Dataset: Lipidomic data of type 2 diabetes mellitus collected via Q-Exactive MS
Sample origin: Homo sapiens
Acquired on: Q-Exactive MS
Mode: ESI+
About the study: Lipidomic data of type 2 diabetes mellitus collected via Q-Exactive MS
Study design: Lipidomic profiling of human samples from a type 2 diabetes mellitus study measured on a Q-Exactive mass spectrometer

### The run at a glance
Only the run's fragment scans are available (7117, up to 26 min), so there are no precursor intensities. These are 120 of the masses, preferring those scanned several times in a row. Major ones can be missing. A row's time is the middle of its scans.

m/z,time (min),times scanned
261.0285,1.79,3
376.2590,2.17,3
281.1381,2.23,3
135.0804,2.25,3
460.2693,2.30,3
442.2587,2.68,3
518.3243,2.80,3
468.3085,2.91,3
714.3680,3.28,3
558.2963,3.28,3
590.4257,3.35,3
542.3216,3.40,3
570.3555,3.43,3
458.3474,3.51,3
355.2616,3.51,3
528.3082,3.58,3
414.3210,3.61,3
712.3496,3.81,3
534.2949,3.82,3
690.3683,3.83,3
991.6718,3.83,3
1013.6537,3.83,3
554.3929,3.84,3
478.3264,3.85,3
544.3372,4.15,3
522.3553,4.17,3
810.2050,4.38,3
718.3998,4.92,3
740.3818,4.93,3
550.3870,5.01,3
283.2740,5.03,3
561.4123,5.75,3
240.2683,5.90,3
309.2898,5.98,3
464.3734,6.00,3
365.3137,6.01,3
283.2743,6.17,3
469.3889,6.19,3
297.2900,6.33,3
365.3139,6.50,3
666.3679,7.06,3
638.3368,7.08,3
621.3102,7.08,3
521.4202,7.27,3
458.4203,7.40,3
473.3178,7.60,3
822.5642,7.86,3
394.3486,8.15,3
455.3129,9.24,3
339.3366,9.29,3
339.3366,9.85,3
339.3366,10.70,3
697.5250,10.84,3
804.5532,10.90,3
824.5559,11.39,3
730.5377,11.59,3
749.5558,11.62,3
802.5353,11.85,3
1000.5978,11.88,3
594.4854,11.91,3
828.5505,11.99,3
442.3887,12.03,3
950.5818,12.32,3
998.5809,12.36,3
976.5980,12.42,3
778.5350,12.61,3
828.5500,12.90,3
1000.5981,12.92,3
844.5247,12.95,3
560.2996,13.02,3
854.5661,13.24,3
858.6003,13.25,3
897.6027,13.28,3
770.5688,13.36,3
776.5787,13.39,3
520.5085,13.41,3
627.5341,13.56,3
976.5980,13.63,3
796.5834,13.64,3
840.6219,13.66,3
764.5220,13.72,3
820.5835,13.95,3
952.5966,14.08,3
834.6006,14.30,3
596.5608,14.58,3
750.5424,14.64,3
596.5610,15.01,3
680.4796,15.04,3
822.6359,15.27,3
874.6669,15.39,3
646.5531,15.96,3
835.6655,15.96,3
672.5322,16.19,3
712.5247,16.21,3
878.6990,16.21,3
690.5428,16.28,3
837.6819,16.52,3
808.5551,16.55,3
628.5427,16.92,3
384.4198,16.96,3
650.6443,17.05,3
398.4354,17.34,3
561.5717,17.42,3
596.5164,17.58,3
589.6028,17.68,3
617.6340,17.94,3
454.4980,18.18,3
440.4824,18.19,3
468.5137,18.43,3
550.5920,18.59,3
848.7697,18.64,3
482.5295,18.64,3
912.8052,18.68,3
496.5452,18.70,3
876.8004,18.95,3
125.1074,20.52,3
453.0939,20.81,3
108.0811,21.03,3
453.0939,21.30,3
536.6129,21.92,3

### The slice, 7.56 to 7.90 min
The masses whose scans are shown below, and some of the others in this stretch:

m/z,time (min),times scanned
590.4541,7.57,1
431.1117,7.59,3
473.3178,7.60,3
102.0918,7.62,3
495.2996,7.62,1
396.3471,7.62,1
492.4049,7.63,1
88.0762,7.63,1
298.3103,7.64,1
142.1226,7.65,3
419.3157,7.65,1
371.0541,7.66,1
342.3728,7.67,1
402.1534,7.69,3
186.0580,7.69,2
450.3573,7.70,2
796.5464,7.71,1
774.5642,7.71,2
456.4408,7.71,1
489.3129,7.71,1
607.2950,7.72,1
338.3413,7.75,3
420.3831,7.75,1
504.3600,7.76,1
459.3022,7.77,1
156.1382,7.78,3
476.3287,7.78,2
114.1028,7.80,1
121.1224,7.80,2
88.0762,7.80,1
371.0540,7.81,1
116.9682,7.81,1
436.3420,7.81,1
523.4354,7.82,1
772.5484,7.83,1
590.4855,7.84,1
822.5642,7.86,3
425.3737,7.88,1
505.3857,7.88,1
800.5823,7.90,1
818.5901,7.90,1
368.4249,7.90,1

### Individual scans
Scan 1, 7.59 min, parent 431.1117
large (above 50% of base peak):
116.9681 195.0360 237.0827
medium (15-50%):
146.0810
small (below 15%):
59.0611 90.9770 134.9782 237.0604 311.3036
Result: By mass alone: 146.0810 C6H12NO3+, 59.0611 C2H7N2+.

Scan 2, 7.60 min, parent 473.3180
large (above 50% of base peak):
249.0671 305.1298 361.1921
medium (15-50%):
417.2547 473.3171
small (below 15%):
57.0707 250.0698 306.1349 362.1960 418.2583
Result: Ion C29H46O3P+, likely [M+H]+ of C29H45O3P; structure open.

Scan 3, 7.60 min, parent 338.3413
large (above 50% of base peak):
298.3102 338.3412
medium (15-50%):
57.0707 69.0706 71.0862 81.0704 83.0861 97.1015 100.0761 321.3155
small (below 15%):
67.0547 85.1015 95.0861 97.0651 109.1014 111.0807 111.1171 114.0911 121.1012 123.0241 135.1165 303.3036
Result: A weak lead: FA 22:1 amide, C22H43NO, [M+H]+.
Peaks: 338.3412 = C22H44NO+ precursor | 321.3155 = C22H41O+ loss of NH3 | 135.1165 = C10H15+ | 121.1012 = C9H13+ | 114.0911 = C6H12NO+ | 111.1171 = C8H15+ | 111.0807 = C7H11O+ | 109.1014 = C8H13+ | 100.0761 = C5H10NO+ | 97.1015 = C7H13+ | 97.0651 = C6H9O+ | 95.0861 = C7H11+ | 85.1015 = C6H13+ | 83.0861 = C6H11+ | 81.0704 = C6H9+ | 71.0862 = C5H11+ | 69.0706 = C5H9+ | 67.0547 = C5H7+ | 57.0707 = C4H9+

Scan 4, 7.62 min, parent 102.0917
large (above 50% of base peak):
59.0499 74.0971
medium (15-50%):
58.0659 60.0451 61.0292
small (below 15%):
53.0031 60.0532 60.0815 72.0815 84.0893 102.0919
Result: Best ion formula, uncertain: C5H12NO+. May be an in-source fragment.
Peaks: 102.0919 = C5H12NO+ precursor | 74.0971 = C4H12N+ loss of CO | 72.0815 = C4H10N+ loss of CH2O | 60.0815 = C3H10N+ loss of C2H2O | 60.0451 = C2H6NO+ loss of C3H6 | 59.0499 = C3H7O+ loss of C2H5N | 58.0659 = C3H8N+ loss of C2H4O

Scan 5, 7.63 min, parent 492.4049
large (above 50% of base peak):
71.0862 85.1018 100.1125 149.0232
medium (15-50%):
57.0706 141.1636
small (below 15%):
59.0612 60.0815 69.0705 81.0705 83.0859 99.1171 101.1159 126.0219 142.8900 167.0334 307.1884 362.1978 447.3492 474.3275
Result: Best ion formula, uncertain: C30H54NO4+. Likely class: Benzene and substituted derivatives.
Peaks: 447.3492 = C28H47O4+ loss of C2H7N | 167.0334 = C8H7O4+ | 149.0232 = C8H5O3+ | 141.1636 = C10H21+ | 99.1171 = C7H15+ | 85.1018 = C6H13+ | 83.0859 = C6H11+ | 81.0705 = C6H9+ | 71.0862 = C5H11+ | 69.0705 = C5H9+ | 57.0706 = C4H9+

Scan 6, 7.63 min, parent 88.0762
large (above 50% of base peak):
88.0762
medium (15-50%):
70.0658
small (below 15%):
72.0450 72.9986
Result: Ion C4H10NO+, likely [M+H]+ of C4H9NO; structure open.
Peaks: 88.0762 = C4H10NO+ precursor | 72.0450 = C3H6NO+ loss of CH4 | 70.0658 = C4H8N+ loss of H2O

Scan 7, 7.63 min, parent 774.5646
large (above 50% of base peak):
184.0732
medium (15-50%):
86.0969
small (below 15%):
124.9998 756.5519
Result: Ion C42H81NO9P+, likely [M+H]+ of C42H80NO9P; structure open. Likely class: Glycerophospholipids.
Peaks: 184.0732 = C5H15NO4P+ | 124.9998 = C2H6O4P+ | 86.0969 = C5H12N+

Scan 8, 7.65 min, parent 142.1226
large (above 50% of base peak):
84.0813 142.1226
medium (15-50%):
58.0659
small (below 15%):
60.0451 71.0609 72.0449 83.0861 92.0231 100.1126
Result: Ion C8H16NO+, likely [M+H]+ of C8H15NO; structure open.
Peaks: 142.1226 = C8H16NO+ precursor | 100.1126 = C6H14N+ loss of C2H2O | 84.0813 = C5H10N+ loss of C3H6O | 83.0861 = C6H11+ loss of C2H5NO | 72.0449 = C3H6NO+ loss of C5H10 | 60.0451 = C2H6NO+ loss of C6H10 | 58.0659 = C3H8N+ loss of C5H8O

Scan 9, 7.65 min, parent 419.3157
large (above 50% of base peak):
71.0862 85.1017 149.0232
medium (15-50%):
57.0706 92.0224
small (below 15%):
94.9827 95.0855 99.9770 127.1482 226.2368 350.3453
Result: Ion C26H43O4+, likely [M+H]+ of C26H42O4; structure open. Likely class: Benzene and substituted derivatives.
Peaks: 149.0232 = C8H5O3+ | 127.1482 = C9H19+ | 95.0855 = C7H11+ | 85.1017 = C6H13+ | 71.0862 = C5H11+ | 57.0706 = C4H9+

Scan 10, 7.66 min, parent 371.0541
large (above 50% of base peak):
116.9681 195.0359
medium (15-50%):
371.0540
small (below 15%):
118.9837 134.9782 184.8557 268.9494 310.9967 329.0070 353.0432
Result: Likely metal adduct ion.

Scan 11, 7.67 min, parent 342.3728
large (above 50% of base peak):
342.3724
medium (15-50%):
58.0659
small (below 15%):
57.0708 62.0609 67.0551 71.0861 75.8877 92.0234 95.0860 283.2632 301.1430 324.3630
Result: Ion C22H48NO+, likely [M+H]+ of C22H47NO; structure open. Likely class: Organonitrogen compounds.
Peaks: 342.3724 = C22H48NO+ precursor | 324.3630 = C22H46N+ loss of H2O | 95.0860 = C7H11+ | 71.0861 = C5H11+ | 67.0551 = C5H7+ | 62.0609 = C2H8NO+ | 58.0659 = C3H8N+ | 57.0708 = C4H9+

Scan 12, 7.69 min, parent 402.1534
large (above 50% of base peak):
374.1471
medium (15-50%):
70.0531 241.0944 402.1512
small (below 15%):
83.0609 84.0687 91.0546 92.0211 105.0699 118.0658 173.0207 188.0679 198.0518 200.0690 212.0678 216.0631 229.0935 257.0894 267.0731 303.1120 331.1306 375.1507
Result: By mass alone: 105.0699 C8H9+, 83.0609 C4H7N2+.

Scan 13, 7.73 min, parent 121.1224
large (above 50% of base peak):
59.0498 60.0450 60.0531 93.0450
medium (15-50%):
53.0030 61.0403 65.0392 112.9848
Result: No annotation.

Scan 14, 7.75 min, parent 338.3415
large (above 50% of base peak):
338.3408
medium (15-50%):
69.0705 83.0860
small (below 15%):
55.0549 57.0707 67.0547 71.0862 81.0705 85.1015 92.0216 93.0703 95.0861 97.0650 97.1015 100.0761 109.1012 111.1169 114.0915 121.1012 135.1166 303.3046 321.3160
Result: Ion C22H44NO+, likely [M+H]+ of C22H43NO; structure open. Likely class: Fatty Acyls.
Peaks: 338.3408 = C22H44NO+ precursor | 321.3160 = C22H41O+ loss of NH3 | 303.3046 = C22H39+ loss of H2O + NH3 | 135.1166 = C10H15+ | 121.1012 = C9H13+ | 114.0915 = C6H12NO+ | 111.1169 = C8H15+ | 109.1012 = C8H13+ | 100.0761 = C5H10NO+ | 97.1015 = C7H13+ | 97.0650 = C6H9O+ | 95.0861 = C7H11+ | 93.0703 = C7H9+ | 85.1015 = C6H13+ | 83.0860 = C6H11+ | 81.0705 = C6H9+ | 71.0862 = C5H11+ | 69.0705 = C5H9+ | 67.0547 = C5H7+ | 57.0707 = C4H9+ | 55.0549 = C4H7+

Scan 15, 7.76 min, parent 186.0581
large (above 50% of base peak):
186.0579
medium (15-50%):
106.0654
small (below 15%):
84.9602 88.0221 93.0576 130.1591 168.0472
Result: Best ion formula, uncertain: C8H12NO2S+.
Peaks: 186.0579 = C8H12NO2S+ precursor | 106.0654 = C7H8N+ loss of CH4O2S | 93.0576 = C6H7N+• | 88.0221 = C3H6NS+ loss of C5H6O2

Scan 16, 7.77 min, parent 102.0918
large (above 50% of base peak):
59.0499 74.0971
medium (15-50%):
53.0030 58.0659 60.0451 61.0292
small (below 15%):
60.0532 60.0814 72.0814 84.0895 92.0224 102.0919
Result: Best ion formula, uncertain: C5H12NO+.
Peaks: 102.0919 = C5H12NO+ precursor | 74.0971 = C4H12N+ loss of CO | 72.0814 = C4H10N+ loss of CH2O | 60.0814 = C3H10N+ loss of C2H2O | 60.0451 = C2H6NO+ loss of C3H6 | 59.0499 = C3H7O+ loss of C2H5N | 58.0659 = C3H8N+ loss of C2H4O

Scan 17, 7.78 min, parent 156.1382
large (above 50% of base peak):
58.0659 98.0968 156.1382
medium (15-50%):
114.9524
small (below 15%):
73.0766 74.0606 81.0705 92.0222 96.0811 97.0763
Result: [M+H]+ of C9H17NO; best candidate, uncertain: Triacetonamine, CC1(C)CC(=O)CC(C)(C)N1.
Peaks: 156.1382 = C9H18NO+ precursor | 98.0968 = C6H12N+ loss of C3H6O | 96.0811 = C6H10N+ loss of C3H8O | 74.0606 = C3H8NO+ loss of C6H10 | 58.0659 = C3H8N+ loss of C6H10O
Candidates for C9H17NO [M+H]+, with the chance of each: Triacetonamine, CC1(C)CC(=O)CC(C)(C)N1 0.66 | something else 0.34

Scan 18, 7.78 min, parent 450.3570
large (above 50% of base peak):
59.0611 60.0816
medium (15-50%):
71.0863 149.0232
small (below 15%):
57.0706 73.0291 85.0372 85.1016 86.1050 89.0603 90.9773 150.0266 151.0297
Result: Best ion formula, uncertain: C27H48NO4+. Another ion of the same compound would help confirm this.
Peaks: 149.0232 = C8H5O3+ | 85.1016 = C6H13+ | 71.0863 = C5H11+ | 57.0706 = C4H9+

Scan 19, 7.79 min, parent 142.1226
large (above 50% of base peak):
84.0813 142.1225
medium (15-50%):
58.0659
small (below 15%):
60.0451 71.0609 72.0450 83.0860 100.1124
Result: Ion C8H16NO+, likely [M+H]+ of C8H15NO; structure open.
Peaks: 142.1225 = C8H16NO+ precursor | 100.1124 = C6H14N+ loss of C2H2O | 84.0813 = C5H10N+ loss of C3H6O | 83.0860 = C6H11+ loss of C2H5NO | 72.0450 = C3H6NO+ loss of C5H10 | 60.0451 = C2H6NO+ loss of C6H10 | 58.0659 = C3H8N+ loss of C5H8O

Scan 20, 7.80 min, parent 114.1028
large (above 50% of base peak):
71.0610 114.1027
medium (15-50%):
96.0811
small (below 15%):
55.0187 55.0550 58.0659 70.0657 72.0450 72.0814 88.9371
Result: Ion C5H12N3+, likely [M+H]+ of C5H11N3; structure open.
Peaks: 114.1027 = C5H12N3+ precursor | 72.0814 = C4H10N+ loss of CH2N2 | 71.0610 = C3H7N2+ loss of C2H5N | 58.0659 = C3H8N+ loss of C2H4N2

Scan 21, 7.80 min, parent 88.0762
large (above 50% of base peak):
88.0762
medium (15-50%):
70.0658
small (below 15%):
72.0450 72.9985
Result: Ion C4H10NO+, likely [M+H]+ of C4H9NO; structure open.
Peaks: 88.0762 = C4H10NO+ precursor | 72.0450 = C3H6NO+ loss of CH4 | 70.0658 = C4H8N+ loss of H2O

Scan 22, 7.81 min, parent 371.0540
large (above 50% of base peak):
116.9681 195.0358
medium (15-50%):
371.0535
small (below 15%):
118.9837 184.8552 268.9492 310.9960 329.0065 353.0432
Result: Likely metal adduct ion.

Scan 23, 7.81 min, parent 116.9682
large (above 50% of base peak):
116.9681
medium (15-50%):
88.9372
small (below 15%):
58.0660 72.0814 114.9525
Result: Likely inorganic or metal-containing ion.

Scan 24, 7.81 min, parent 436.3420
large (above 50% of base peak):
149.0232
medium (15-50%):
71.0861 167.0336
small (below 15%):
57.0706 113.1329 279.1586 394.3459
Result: Ion C26H46NO4+, likely [M+NH4]+ of C26H42O4; structure open. Likely class: Benzene and substituted derivatives.
Peaks: 167.0336 = C8H7O4+ | 149.0232 = C8H5O3+ | 71.0861 = C5H11+ | 57.0706 = C4H9+
Candidates for C26H42O4 [M+NH4]+, with the chance of each: Dinonyl phthalate, CCCCCCCCCOC(=O)c1ccccc1C(=O)OCCCCCCCCC 0.11 | Octyl decyl phthalate, CCCCCCCCCCOC(=O)c1ccccc1C(=O)OCCCCCCCC 0.05 | 1-O-heptyl 2-O-undecyl benzene-1,2-dicarboxylate, CCCCCCCCCCCOC(=O)c1ccccc1C(=O)OCCCCCCC 0.04 | bis(2-ethylheptyl) benzene-1,2-dicarboxylate, CCCCCC(CC)COC(=O)c1ccccc1C(=O)OCC(CC)CCCCC 0.03 | something else 0.77

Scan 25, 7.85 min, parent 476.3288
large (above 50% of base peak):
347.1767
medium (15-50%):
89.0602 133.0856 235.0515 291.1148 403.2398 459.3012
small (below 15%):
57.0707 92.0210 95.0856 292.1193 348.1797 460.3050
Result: Best ion formula, uncertain: C28H47NO3P+.

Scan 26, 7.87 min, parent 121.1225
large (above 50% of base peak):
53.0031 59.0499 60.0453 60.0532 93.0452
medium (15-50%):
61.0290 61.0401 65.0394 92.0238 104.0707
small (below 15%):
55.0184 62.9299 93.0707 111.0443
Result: No annotation.

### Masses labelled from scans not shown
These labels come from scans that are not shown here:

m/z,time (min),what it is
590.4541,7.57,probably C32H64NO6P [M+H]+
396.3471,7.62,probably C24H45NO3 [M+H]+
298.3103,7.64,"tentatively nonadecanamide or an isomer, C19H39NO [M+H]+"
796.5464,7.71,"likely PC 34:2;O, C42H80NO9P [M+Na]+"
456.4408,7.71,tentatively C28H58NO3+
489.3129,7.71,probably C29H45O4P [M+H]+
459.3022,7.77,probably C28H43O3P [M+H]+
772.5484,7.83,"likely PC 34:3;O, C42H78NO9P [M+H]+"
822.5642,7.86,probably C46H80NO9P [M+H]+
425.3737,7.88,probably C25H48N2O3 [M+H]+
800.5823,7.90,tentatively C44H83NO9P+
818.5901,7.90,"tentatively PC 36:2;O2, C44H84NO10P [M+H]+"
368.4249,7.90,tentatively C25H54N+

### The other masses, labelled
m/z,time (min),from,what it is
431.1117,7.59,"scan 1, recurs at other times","unlabelled (perhaps background, or a peak's tail)"
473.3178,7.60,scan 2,probably C29H45O3P [M+H]+
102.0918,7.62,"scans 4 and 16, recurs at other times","tentatively C5H12NO+ (perhaps background, or a peak's tail)"
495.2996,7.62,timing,probably [M+Na]+ of the molecule that gives 473.3178 (C29H45O3P)
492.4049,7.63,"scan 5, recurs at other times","tentatively C30H54NO4+ (perhaps background, or a peak's tail)"
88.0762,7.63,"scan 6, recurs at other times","probably C4H9NO [M+H]+ (perhaps background, or a peak's tail)"
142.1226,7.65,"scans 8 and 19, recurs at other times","probably C8H15NO [M+H]+ (perhaps background, or a peak's tail)"
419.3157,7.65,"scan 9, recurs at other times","probably C26H42O4 [M+H]+ (perhaps background, or a peak's tail)"
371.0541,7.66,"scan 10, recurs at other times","probably a metal adduct ion (perhaps background, or a peak's tail)"
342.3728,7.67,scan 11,probably C22H47NO [M+H]+
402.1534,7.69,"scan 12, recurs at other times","unlabelled (perhaps background, or a peak's tail)"
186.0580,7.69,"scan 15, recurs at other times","tentatively C8H12NO2S+ (perhaps background, or a peak's tail)"
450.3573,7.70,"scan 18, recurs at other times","tentatively C27H48NO4+ (perhaps background, or a peak's tail)"
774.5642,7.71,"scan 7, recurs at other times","probably C42H80NO9P [M+H]+ (perhaps background, or a peak's tail)"
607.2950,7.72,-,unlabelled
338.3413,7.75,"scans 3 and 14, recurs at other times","tentatively FA 22:1 amide, C22H43NO [M+H]+, usually a lab contaminant (perhaps background, or a peak's tail)"
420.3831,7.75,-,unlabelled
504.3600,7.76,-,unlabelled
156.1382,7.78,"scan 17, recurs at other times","tentatively Triacetonamine, C9H17NO [M+H]+, usually a lab contaminant (perhaps background, or a peak's tail)"
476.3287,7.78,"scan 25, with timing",probably [M+NH4]+ of the molecule that gives 459.3022 (C28H43O3P)
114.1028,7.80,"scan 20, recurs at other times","probably C5H11N3 [M+H]+ (perhaps background, or a peak's tail)"
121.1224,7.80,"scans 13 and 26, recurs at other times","unlabelled (perhaps background, or a peak's tail)"
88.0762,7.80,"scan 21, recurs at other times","probably C4H9NO [M+H]+ (perhaps background, or a peak's tail)"
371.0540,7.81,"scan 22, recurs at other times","probably a metal adduct ion (perhaps background, or a peak's tail)"
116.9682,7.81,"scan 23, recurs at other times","probably an inorganic or metal-containing ion (perhaps background, or a peak's tail)"
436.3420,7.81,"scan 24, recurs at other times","probably C26H42O4 [M+NH4]+ (perhaps background, or a peak's tail)"
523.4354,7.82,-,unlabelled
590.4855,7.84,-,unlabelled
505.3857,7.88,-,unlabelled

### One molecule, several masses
- At 7.60 min, 2 masses probably come from one molecule, C29H45O3P: 473.3178 [M+H]+ and 495.2996 [M+Na]+.
- At 7.77 min, 2 masses probably come from one molecule, C28H43O3P: 459.3022 [M+H]+ and 476.3287 [M+NH4]+.